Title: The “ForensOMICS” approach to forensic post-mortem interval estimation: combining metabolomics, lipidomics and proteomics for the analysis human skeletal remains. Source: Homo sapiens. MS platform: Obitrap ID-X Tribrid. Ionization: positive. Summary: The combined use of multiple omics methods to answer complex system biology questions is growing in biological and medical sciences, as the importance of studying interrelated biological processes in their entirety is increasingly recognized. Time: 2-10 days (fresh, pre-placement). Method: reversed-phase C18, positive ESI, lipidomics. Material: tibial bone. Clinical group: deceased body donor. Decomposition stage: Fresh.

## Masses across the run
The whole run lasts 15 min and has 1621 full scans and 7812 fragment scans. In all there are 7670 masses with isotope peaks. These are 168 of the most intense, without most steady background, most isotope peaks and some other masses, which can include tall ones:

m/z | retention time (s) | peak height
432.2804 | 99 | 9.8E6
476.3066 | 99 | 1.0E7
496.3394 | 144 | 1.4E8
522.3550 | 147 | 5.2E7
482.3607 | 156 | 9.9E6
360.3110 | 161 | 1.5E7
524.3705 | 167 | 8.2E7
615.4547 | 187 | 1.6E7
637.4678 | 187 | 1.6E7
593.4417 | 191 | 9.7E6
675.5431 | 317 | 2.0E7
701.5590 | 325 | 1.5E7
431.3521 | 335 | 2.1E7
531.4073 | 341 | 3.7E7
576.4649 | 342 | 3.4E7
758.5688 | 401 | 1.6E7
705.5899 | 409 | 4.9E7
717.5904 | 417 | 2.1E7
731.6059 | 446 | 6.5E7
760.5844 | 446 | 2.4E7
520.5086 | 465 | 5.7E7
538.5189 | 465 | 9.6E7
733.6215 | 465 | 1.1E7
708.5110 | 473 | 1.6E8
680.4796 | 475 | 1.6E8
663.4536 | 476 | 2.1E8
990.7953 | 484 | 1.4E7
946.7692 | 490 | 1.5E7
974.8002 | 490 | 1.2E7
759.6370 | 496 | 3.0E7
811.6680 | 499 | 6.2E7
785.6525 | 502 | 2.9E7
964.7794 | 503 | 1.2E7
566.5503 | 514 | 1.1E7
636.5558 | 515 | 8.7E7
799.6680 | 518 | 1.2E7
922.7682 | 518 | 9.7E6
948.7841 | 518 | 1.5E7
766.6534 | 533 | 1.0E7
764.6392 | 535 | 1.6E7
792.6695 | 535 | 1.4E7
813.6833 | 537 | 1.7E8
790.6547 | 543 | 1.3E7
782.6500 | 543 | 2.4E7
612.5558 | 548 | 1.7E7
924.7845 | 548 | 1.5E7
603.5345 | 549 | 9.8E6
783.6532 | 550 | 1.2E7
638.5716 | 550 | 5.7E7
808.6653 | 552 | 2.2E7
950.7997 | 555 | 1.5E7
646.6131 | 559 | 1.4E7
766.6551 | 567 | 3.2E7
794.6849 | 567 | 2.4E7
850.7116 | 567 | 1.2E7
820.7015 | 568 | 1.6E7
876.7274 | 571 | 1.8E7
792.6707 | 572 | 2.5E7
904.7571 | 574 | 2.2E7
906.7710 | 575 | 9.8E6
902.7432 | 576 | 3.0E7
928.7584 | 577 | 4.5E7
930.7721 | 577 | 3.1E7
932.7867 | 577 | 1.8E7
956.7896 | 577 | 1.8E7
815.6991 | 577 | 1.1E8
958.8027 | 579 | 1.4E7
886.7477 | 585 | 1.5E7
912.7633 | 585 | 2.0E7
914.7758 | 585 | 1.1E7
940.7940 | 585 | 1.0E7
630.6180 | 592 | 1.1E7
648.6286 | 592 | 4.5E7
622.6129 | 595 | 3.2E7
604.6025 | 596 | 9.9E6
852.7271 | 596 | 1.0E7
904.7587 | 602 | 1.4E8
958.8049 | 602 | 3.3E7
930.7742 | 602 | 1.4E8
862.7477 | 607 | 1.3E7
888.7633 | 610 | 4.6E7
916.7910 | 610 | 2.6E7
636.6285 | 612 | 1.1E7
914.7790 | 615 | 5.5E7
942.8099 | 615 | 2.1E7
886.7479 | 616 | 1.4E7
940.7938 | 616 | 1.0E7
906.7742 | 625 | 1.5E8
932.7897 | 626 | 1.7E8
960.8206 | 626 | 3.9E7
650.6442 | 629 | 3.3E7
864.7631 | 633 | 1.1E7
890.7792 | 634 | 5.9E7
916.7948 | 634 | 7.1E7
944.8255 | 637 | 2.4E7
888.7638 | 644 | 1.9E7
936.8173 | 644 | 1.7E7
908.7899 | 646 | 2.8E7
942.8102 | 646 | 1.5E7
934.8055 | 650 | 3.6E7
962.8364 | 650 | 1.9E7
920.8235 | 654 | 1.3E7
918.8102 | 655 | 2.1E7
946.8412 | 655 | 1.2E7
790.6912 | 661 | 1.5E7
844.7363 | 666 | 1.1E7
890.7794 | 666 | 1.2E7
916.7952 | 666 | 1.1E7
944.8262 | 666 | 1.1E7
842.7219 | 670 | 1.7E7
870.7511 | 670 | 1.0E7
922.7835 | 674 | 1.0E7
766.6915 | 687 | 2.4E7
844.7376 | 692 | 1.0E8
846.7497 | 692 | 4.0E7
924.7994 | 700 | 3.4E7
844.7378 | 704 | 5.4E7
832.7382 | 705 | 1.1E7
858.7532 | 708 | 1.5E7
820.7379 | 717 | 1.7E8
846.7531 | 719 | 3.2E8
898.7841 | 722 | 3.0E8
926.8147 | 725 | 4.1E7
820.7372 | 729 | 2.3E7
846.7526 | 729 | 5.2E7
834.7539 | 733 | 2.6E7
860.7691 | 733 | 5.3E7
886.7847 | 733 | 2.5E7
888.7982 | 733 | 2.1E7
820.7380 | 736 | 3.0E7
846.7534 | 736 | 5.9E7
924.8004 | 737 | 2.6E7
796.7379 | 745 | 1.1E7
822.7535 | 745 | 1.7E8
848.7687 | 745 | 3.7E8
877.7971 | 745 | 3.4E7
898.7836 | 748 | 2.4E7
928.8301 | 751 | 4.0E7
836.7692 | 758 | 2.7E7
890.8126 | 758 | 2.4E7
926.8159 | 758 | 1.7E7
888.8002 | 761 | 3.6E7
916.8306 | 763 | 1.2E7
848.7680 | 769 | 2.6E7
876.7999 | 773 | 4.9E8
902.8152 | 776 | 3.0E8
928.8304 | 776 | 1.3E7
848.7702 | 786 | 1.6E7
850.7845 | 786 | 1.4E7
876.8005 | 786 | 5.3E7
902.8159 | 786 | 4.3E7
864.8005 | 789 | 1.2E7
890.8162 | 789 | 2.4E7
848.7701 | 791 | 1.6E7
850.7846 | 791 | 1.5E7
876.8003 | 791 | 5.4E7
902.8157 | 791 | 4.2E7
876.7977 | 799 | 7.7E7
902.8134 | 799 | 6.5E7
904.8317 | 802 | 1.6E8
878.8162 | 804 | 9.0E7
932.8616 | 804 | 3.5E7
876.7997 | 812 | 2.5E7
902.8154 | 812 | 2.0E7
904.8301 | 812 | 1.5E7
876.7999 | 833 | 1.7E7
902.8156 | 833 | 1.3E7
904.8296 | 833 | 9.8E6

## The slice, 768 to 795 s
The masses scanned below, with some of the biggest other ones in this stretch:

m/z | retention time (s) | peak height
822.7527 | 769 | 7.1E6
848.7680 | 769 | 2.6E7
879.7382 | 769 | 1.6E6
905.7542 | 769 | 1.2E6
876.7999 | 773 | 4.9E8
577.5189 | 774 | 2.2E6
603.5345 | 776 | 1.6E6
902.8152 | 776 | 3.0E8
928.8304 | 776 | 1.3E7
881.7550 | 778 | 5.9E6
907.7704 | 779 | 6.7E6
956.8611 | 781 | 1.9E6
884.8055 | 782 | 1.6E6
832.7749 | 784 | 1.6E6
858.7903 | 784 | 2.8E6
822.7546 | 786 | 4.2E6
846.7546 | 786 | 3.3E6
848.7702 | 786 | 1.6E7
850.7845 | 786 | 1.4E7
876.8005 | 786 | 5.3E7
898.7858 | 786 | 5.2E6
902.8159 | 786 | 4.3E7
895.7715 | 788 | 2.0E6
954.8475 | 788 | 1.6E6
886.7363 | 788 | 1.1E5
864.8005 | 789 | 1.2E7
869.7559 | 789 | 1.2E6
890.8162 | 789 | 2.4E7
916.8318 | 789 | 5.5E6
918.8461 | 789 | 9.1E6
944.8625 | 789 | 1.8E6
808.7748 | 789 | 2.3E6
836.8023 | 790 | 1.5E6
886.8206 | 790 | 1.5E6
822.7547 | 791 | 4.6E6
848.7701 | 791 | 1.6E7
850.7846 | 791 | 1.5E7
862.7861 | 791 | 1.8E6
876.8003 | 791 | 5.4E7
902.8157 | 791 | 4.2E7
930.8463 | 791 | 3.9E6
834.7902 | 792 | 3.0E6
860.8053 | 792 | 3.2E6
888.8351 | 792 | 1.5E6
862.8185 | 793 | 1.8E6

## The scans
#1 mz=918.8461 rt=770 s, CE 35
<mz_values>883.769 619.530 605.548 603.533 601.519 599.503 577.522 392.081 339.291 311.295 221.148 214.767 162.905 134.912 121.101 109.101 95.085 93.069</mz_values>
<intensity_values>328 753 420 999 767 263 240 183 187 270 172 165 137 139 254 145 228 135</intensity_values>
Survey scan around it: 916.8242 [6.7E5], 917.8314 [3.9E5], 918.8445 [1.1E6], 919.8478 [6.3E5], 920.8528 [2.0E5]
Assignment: Ion C58H112NO6+, likely [M+NH4]+ of C58H108O6; structure open.
Peak formulas, by exact mass:
- 93.069 = C7H9+
- 95.085 = C7H11+
- 109.101 = C8H13+
- 121.101 = C9H13+
- 311.295 = C20H39O2+
- 339.291 = C24H37N+•
- 603.533 = C39H71O4+
- 605.548 = C39H73O4+
- 619.530 = C39H71O5+

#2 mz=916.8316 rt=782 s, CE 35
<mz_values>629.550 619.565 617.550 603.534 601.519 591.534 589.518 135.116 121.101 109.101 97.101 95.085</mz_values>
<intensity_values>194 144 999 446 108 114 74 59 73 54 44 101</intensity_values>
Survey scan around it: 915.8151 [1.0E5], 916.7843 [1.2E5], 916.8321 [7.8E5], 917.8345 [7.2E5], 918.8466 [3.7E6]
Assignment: triacylglycerol; TG 55:3; C58H106O6; [M+NH4]+. Only the total of carbons and double bonds is known.
Peak formulas, by exact mass:
- 95.085 = C7H11+
- 97.101 = C7H13+
- 109.101 = C8H13+
- 121.101 = C9H13+
- 135.116 = C10H15+
- 589.518 = C38H69O4+
- 591.534 = C38H71O4+
- 601.519 = C39H69O4+
- 603.534 = C39H71O4+
- 617.550 = C40H73O4+
- 619.565 = C40H75O4+
- 629.550 = C41H73O4+

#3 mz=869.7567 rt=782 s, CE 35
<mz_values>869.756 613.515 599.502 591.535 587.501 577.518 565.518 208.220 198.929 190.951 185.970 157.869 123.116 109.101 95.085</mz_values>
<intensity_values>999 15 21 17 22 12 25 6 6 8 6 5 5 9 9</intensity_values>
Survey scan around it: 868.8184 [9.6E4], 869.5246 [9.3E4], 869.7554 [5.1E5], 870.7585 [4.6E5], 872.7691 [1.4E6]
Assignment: Ion C54H102NaO6+, likely [M+Na]+ of C54H102O6; structure open. Class: Glycerolipids.
Peak formulas, by exact mass:
- 95.085 = C7H11+
- 109.101 = C8H13+
- 123.116 = C9H15+
- 565.518 = C36H69O4+
- 577.518 = C37H69O4+
- 591.535 = C38H71O4+
- 613.515 = C38H70NaO4+
- 869.756 = precursor

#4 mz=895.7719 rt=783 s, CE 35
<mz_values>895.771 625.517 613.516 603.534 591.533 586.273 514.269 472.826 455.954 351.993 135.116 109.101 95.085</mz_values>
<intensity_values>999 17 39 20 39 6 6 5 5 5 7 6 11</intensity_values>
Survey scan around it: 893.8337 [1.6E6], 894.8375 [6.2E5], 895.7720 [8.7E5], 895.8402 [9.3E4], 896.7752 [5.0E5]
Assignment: Ion C56H104NaO6+, likely [M+Na]+ of C56H104O6; structure open. Class: Glycerolipids.
Peak formulas, by exact mass:
- 95.085 = C7H11+
- 109.101 = C8H13+
- 135.116 = C10H15+
- 591.533 = C38H71O4+
- 603.534 = C39H71O4+
- 625.517 = C39H70NaO4+
- 895.771 = precursor

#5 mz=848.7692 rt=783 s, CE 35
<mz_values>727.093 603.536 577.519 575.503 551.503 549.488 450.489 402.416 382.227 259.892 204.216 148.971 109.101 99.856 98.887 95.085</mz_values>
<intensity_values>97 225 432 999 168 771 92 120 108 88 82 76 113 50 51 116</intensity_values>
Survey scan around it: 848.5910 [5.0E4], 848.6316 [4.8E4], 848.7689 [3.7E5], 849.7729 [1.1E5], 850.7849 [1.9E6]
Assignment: Lipid: TG 50:2 (C53H98O6, [M+NH4]+).
Peak formulas, by exact mass:
- 95.085 = C7H11+
- 109.101 = C8H13+
- 549.488 = C35H65O4+
- 551.503 = C35H67O4+
- 575.503 = C37H67O4+
- 577.519 = C37H69O4+

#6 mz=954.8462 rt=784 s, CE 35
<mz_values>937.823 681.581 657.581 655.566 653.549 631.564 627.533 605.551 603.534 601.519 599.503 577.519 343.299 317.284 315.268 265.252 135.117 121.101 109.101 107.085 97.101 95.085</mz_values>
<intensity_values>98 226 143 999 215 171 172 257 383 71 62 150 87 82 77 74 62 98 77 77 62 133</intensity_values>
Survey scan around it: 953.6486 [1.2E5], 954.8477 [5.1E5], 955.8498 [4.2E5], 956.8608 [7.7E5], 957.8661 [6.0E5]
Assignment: [M+NH4]+ of TG 58:5, C61H108O6 (rule-based lipid annotation). Only the total of carbons and double bonds is known.
Peak formulas, by exact mass:
- 95.085 = C7H11+
- 97.101 = C7H13+
- 107.085 = C8H11+
- 109.101 = C8H13+
- 121.101 = C9H13+
- 135.117 = C10H15+
- 265.252 = C18H33O+
- 315.268 = C22H35O+
- 317.284 = C22H37O+
- 343.299 = C24H39O+
- 577.519 = C37H69O4+
- 599.503 = C39H67O4+
- 601.519 = C39H69O4+
- 603.534 = C39H71O4+
- 605.551 = C39H73O4+
- 627.533 = C41H71O4+
- 631.564 = C41H75O4+
- 653.549 = C43H73O4+
- 655.566 = C43H75O4+
- 657.581 = C43H77O4+
- 681.581 = C45H77O4+
- 937.823 = C61H109O6+ (NH3 lost)

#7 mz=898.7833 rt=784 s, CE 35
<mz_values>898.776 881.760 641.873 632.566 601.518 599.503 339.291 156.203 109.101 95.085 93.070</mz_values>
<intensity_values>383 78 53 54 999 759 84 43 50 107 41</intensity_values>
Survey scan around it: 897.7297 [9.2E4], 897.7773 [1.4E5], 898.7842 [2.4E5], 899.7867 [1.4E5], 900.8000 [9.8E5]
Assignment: The ion is C55H105NNaO6+. Another ion of the same compound would help confirm this.
Peak formulas, by exact mass:
- 93.070 = C7H9+
- 95.085 = C7H11+
- 109.101 = C8H13+
- 601.518 = C39H69O4+
- 898.776 = precursor

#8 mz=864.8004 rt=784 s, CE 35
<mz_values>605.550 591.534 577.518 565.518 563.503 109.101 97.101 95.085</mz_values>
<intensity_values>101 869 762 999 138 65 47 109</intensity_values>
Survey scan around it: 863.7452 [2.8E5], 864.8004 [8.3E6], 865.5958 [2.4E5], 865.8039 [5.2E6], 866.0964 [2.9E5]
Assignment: Comes out with scan 3, and together they fit one molecule, C54H102O6, as [M+Na]+ there and [M+NH4]+ here. Level 3: TG 51:1 | C54H102O6 | [M+NH4]+.
Peak formulas, by exact mass:
- 95.085 = C7H11+
- 97.101 = C7H13+
- 109.101 = C8H13+
- 563.503 = C36H67O4+
- 565.518 = C36H69O4+
- 577.518 = C37H69O4+
- 591.534 = C38H71O4+
- 605.550 = C39H73O4+

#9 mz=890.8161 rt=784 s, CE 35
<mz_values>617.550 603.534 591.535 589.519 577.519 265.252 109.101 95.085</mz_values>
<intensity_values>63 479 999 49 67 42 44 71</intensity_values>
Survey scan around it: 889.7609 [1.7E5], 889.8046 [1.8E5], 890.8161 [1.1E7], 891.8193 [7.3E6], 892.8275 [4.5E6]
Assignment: Comes out with scan 4, and together they fit one molecule, C56H104O6, as [M+Na]+ there and [M+NH4]+ here. Lipid: TG 53:2 (C56H104O6, [M+NH4]+).
Peak formulas, by exact mass:
- 95.085 = C7H11+
- 109.101 = C8H13+
- 265.252 = C18H33O+
- 577.519 = C37H69O4+
- 589.519 = C38H69O4+
- 591.535 = C38H71O4+
- 603.534 = C39H71O4+
- 617.550 = C40H73O4+

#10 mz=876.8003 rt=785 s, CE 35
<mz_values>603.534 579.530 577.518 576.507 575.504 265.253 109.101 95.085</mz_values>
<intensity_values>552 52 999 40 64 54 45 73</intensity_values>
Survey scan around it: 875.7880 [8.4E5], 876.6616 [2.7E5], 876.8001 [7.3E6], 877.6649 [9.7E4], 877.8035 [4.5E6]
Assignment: Lipid: TG 52:2 (C55H102O6, [M+NH4]+).
Peak formulas, by exact mass:
- 95.085 = C7H11+
- 109.101 = C8H13+
- 265.253 = C18H33O+
- 575.504 = C37H67O4+
- 577.518 = C37H69O4+
- 603.534 = C39H71O4+

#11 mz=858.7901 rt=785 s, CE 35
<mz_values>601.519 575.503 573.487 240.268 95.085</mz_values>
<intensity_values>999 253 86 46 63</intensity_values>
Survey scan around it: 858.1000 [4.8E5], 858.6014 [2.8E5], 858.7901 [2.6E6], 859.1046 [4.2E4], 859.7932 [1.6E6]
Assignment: Tentative composition C55H104NO5+.
Peak formulas, by exact mass:
- 95.085 = C7H11+
- 240.268 = C16H34N+
- 573.487 = C37H65O4+
- 575.503 = C37H67O4+
- 601.519 = C39H69O4+

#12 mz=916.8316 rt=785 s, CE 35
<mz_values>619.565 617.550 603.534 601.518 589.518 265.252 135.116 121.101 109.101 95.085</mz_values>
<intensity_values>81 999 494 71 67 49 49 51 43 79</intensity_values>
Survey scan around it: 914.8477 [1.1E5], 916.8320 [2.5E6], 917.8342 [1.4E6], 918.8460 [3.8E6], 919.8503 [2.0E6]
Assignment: triacylglycerol; TG 55:3; C58H106O6; [M+NH4]+.
Peak formulas, by exact mass:
- 95.085 = C7H11+
- 109.101 = C8H13+
- 121.101 = C9H13+
- 135.116 = C10H15+
- 265.252 = C18H33O+
- 589.518 = C38H69O4+
- 601.518 = C39H69O4+
- 603.534 = C39H71O4+
- 617.550 = C40H73O4+
- 619.565 = C40H75O4+

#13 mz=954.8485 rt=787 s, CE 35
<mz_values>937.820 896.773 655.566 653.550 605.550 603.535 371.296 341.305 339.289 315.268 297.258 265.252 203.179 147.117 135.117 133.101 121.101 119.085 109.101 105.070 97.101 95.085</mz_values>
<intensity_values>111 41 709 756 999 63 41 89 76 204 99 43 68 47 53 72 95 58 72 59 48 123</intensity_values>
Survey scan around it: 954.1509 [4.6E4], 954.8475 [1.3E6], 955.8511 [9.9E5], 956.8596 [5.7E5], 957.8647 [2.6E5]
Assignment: Lipid: TG 58:5 (C61H108O6, [M+NH4]+).
Peak formulas, by exact mass:
- 95.085 = C7H11+
- 97.101 = C7H13+
- 105.070 = C8H9+
- 109.101 = C8H13+
- 119.085 = C9H11+
- 121.101 = C9H13+
- 133.101 = C10H13+
- 135.117 = C10H15+
- 147.117 = C11H15+
- 203.179 = C15H23+
- 265.252 = C18H33O+
- 297.258 = C22H33+
- 315.268 = C22H35O+
- 339.289 = C21H39O3+
- 341.305 = C21H41O3+
- 603.535 = C39H71O4+
- 605.550 = C39H73O4+
- 653.550 = C43H73O4+
- 655.566 = C43H75O4+
- 937.820 = C61H109O6+ (NH3 lost)

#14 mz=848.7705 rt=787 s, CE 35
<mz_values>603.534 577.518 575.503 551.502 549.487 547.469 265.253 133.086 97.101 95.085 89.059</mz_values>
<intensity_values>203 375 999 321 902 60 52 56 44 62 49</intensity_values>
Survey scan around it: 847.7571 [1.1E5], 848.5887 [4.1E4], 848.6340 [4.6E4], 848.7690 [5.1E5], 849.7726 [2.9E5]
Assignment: triacylglycerol; TG 50:2; C53H98O6; [M+NH4]+.
Peak formulas, by exact mass:
- 95.085 = C7H11+
- 97.101 = C7H13+
- 265.253 = C18H33O+
- 547.469 = C35H63O4+
- 549.487 = C35H65O4+
- 551.502 = C35H67O4+
- 575.503 = C37H67O4+
- 577.518 = C37H69O4+
- 603.534 = C39H71O4+

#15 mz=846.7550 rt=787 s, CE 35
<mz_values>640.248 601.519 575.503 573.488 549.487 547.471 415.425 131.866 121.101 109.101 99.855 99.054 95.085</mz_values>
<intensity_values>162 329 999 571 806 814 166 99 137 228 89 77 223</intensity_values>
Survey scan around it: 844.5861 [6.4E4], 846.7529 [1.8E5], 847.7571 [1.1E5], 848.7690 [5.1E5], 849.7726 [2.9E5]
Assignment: Lipid: TG 50:3 (C53H96O6, [M+NH4]+).
Peak formulas, by exact mass:
- 95.085 = C7H11+
- 109.101 = C8H13+
- 121.101 = C9H13+
- 547.471 = C35H63O4+
- 549.487 = C35H65O4+
- 573.488 = C37H65O4+
- 575.503 = C37H67O4+
- 601.519 = C39H69O4+

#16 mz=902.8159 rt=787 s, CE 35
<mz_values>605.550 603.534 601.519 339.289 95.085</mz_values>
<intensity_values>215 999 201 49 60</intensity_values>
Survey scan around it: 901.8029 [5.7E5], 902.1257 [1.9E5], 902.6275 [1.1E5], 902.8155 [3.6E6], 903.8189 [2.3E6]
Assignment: Lipid: TG 54:3 (C57H104O6, [M+NH4]+). Sum composition; the individual chains are not resolved.
Peak formulas, by exact mass:
- 95.085 = C7H11+
- 339.289 = C21H39O3+
- 601.519 = C39H69O4+
- 603.534 = C39H71O4+
- 605.550 = C39H73O4+

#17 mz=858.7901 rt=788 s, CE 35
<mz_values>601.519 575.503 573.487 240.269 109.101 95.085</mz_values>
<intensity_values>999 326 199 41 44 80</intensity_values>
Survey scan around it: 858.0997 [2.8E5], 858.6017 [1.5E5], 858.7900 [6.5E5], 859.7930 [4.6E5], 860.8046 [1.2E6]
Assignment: Ion C55H104NO5+, likely [M+NH4]+ of C55H100O5; structure open. Class: Glycerolipids.
Peak formulas, by exact mass:
- 95.085 = C7H11+
- 109.101 = C8H13+
- 240.269 = C16H34N+
- 573.487 = C37H65O4+
- 575.503 = C37H67O4+
- 601.519 = C39H69O4+

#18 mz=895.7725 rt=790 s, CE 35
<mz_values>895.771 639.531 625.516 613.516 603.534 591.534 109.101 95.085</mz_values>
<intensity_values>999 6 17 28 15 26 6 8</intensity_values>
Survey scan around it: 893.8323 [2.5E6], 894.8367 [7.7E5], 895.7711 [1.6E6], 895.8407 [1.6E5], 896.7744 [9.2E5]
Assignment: Comes out with scan 9, and the two masses fit one molecule, C56H104O6, as [M+NH4]+ there and [M+Na]+ here. So this ion is probably C56H104NaO6+.
Peak formulas, by exact mass:
- 95.085 = C7H11+
- 109.101 = C8H13+
- 591.534 = C38H71O4+
- 603.534 = C39H71O4+
- 625.516 = C39H70NaO4+
- 639.531 = C40H72NaO4+
- 895.771 = precursor

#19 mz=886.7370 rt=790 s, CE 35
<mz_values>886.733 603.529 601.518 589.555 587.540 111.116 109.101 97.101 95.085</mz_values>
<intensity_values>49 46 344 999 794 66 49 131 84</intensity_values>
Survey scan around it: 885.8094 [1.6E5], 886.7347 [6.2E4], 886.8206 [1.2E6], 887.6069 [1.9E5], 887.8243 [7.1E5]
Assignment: By mass alone: 111.116 C8H15+, 97.101 C7H13+, 95.085 C7H11+. The spectrum may be mixed.

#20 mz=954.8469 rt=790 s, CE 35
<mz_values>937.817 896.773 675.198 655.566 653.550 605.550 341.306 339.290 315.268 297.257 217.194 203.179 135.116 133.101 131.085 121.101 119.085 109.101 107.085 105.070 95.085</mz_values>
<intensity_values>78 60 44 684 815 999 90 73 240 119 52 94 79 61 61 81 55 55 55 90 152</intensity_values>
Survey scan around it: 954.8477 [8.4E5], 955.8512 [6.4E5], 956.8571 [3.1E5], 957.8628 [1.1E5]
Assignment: triacylglycerol; TG 58:5; C61H108O6; [M+NH4]+.
Peak formulas, by exact mass:
- 95.085 = C7H11+
- 105.070 = C8H9+
- 107.085 = C8H11+
- 109.101 = C8H13+
- 119.085 = C9H11+
- 121.101 = C9H13+
- 131.085 = C10H11+
- 133.101 = C10H13+
- 135.116 = C10H15+
- 203.179 = C15H23+
- 217.194 = C16H25+
- 297.257 = C22H33+
- 315.268 = C22H35O+
- 339.290 = C21H39O3+
- 605.550 = C39H73O4+
- 653.550 = C43H73O4+
- 655.566 = C43H75O4+
- 937.817 = C61H109O6+ (NH3 lost)

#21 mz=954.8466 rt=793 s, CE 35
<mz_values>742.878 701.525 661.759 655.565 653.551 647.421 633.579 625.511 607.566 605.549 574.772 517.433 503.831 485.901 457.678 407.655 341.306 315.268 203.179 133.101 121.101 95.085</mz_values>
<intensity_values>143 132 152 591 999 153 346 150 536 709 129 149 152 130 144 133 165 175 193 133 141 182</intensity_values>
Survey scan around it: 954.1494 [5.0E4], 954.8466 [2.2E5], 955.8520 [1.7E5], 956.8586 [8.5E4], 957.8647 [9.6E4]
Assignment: Ion C61H112NO6+, likely [M+NH4]+ of C61H108O6; structure open. Class: Glycerolipids.
Peak formulas, by exact mass:
- 95.085 = C7H11+
- 121.101 = C9H13+
- 133.101 = C10H13+
- 203.179 = C15H23+
- 315.268 = C22H35O+
- 341.306 = C24H39N+•
- 605.549 = C39H73O4+
- 607.566 = C39H75O4+
- 633.579 = C41H77O4+
- 653.551 = C43H73O4+
- 655.565 = C43H75O4+
- 661.759 = C47H97+

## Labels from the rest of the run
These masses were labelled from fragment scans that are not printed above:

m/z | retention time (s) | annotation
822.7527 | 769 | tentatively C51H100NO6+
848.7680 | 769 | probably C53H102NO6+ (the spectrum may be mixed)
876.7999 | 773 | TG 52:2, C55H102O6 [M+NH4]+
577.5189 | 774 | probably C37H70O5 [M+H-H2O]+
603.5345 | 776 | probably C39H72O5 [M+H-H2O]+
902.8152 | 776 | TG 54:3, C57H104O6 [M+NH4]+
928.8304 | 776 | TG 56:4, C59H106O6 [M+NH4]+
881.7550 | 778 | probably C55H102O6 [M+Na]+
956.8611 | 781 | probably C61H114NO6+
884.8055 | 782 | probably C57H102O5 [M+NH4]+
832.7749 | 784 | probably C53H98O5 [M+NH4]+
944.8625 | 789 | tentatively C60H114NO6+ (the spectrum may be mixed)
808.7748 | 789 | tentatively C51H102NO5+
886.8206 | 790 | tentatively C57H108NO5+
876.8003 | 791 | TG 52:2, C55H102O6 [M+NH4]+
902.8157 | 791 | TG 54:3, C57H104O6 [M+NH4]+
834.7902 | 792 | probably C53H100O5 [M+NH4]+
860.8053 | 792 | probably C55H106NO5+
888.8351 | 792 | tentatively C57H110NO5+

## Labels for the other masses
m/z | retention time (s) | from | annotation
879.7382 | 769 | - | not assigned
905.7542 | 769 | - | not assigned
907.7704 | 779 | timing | probably [M+Na]+ of the molecule that gives 902.8152 (TG 54:3)
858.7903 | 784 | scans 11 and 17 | probably C55H100O5 [M+NH4]+
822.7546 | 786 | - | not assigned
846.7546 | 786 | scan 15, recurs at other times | TG 50:3, C53H96O6 [M+NH4]+ (perhaps background, or a peak's tail)
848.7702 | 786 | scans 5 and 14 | TG 50:2, C53H98O6 [M+NH4]+
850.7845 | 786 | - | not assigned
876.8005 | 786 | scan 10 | TG 52:2, C55H102O6 [M+NH4]+
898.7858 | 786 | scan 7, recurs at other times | probably C55H105NNaO6+ (perhaps background, or a peak's tail)
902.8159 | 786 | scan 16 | TG 54:3, C57H104O6 [M+NH4]+
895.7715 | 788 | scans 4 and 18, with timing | probably [M+Na]+ of the molecule that gives 890.8162 (TG 53:2)
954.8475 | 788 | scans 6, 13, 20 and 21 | TG 58:5, C61H108O6 [M+NH4]+
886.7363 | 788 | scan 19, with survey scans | probably an isotope peak of 885.7301
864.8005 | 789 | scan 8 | TG 51:1, C54H102O6 [M+NH4]+
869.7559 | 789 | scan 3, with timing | probably [M+Na]+ of the molecule that gives 864.8005 (TG 51:1)
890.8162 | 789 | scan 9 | TG 53:2, C56H104O6 [M+NH4]+
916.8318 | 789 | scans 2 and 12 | TG 55:3, C58H106O6 [M+NH4]+
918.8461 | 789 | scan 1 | probably C58H108O6 [M+NH4]+
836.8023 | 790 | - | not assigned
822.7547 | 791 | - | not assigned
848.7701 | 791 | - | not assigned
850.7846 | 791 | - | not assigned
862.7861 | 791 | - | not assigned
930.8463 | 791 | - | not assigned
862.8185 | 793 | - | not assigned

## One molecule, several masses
- At 776 s, 2 masses probably come from one molecule, TG 54:3 (C57H104O6): 902.8152 [M+NH4]+ and 907.7704 [M+Na]+.
- At 789 s, 2 masses probably come from one molecule, TG 53:2 (C56H104O6): 890.8162 [M+NH4]+ and 895.7715 [M+Na]+.
- At 789 s, 2 masses probably come from one molecule, TG 51:1 (C54H102O6): 864.8005 [M+NH4]+ and 869.7559 [M+Na]+.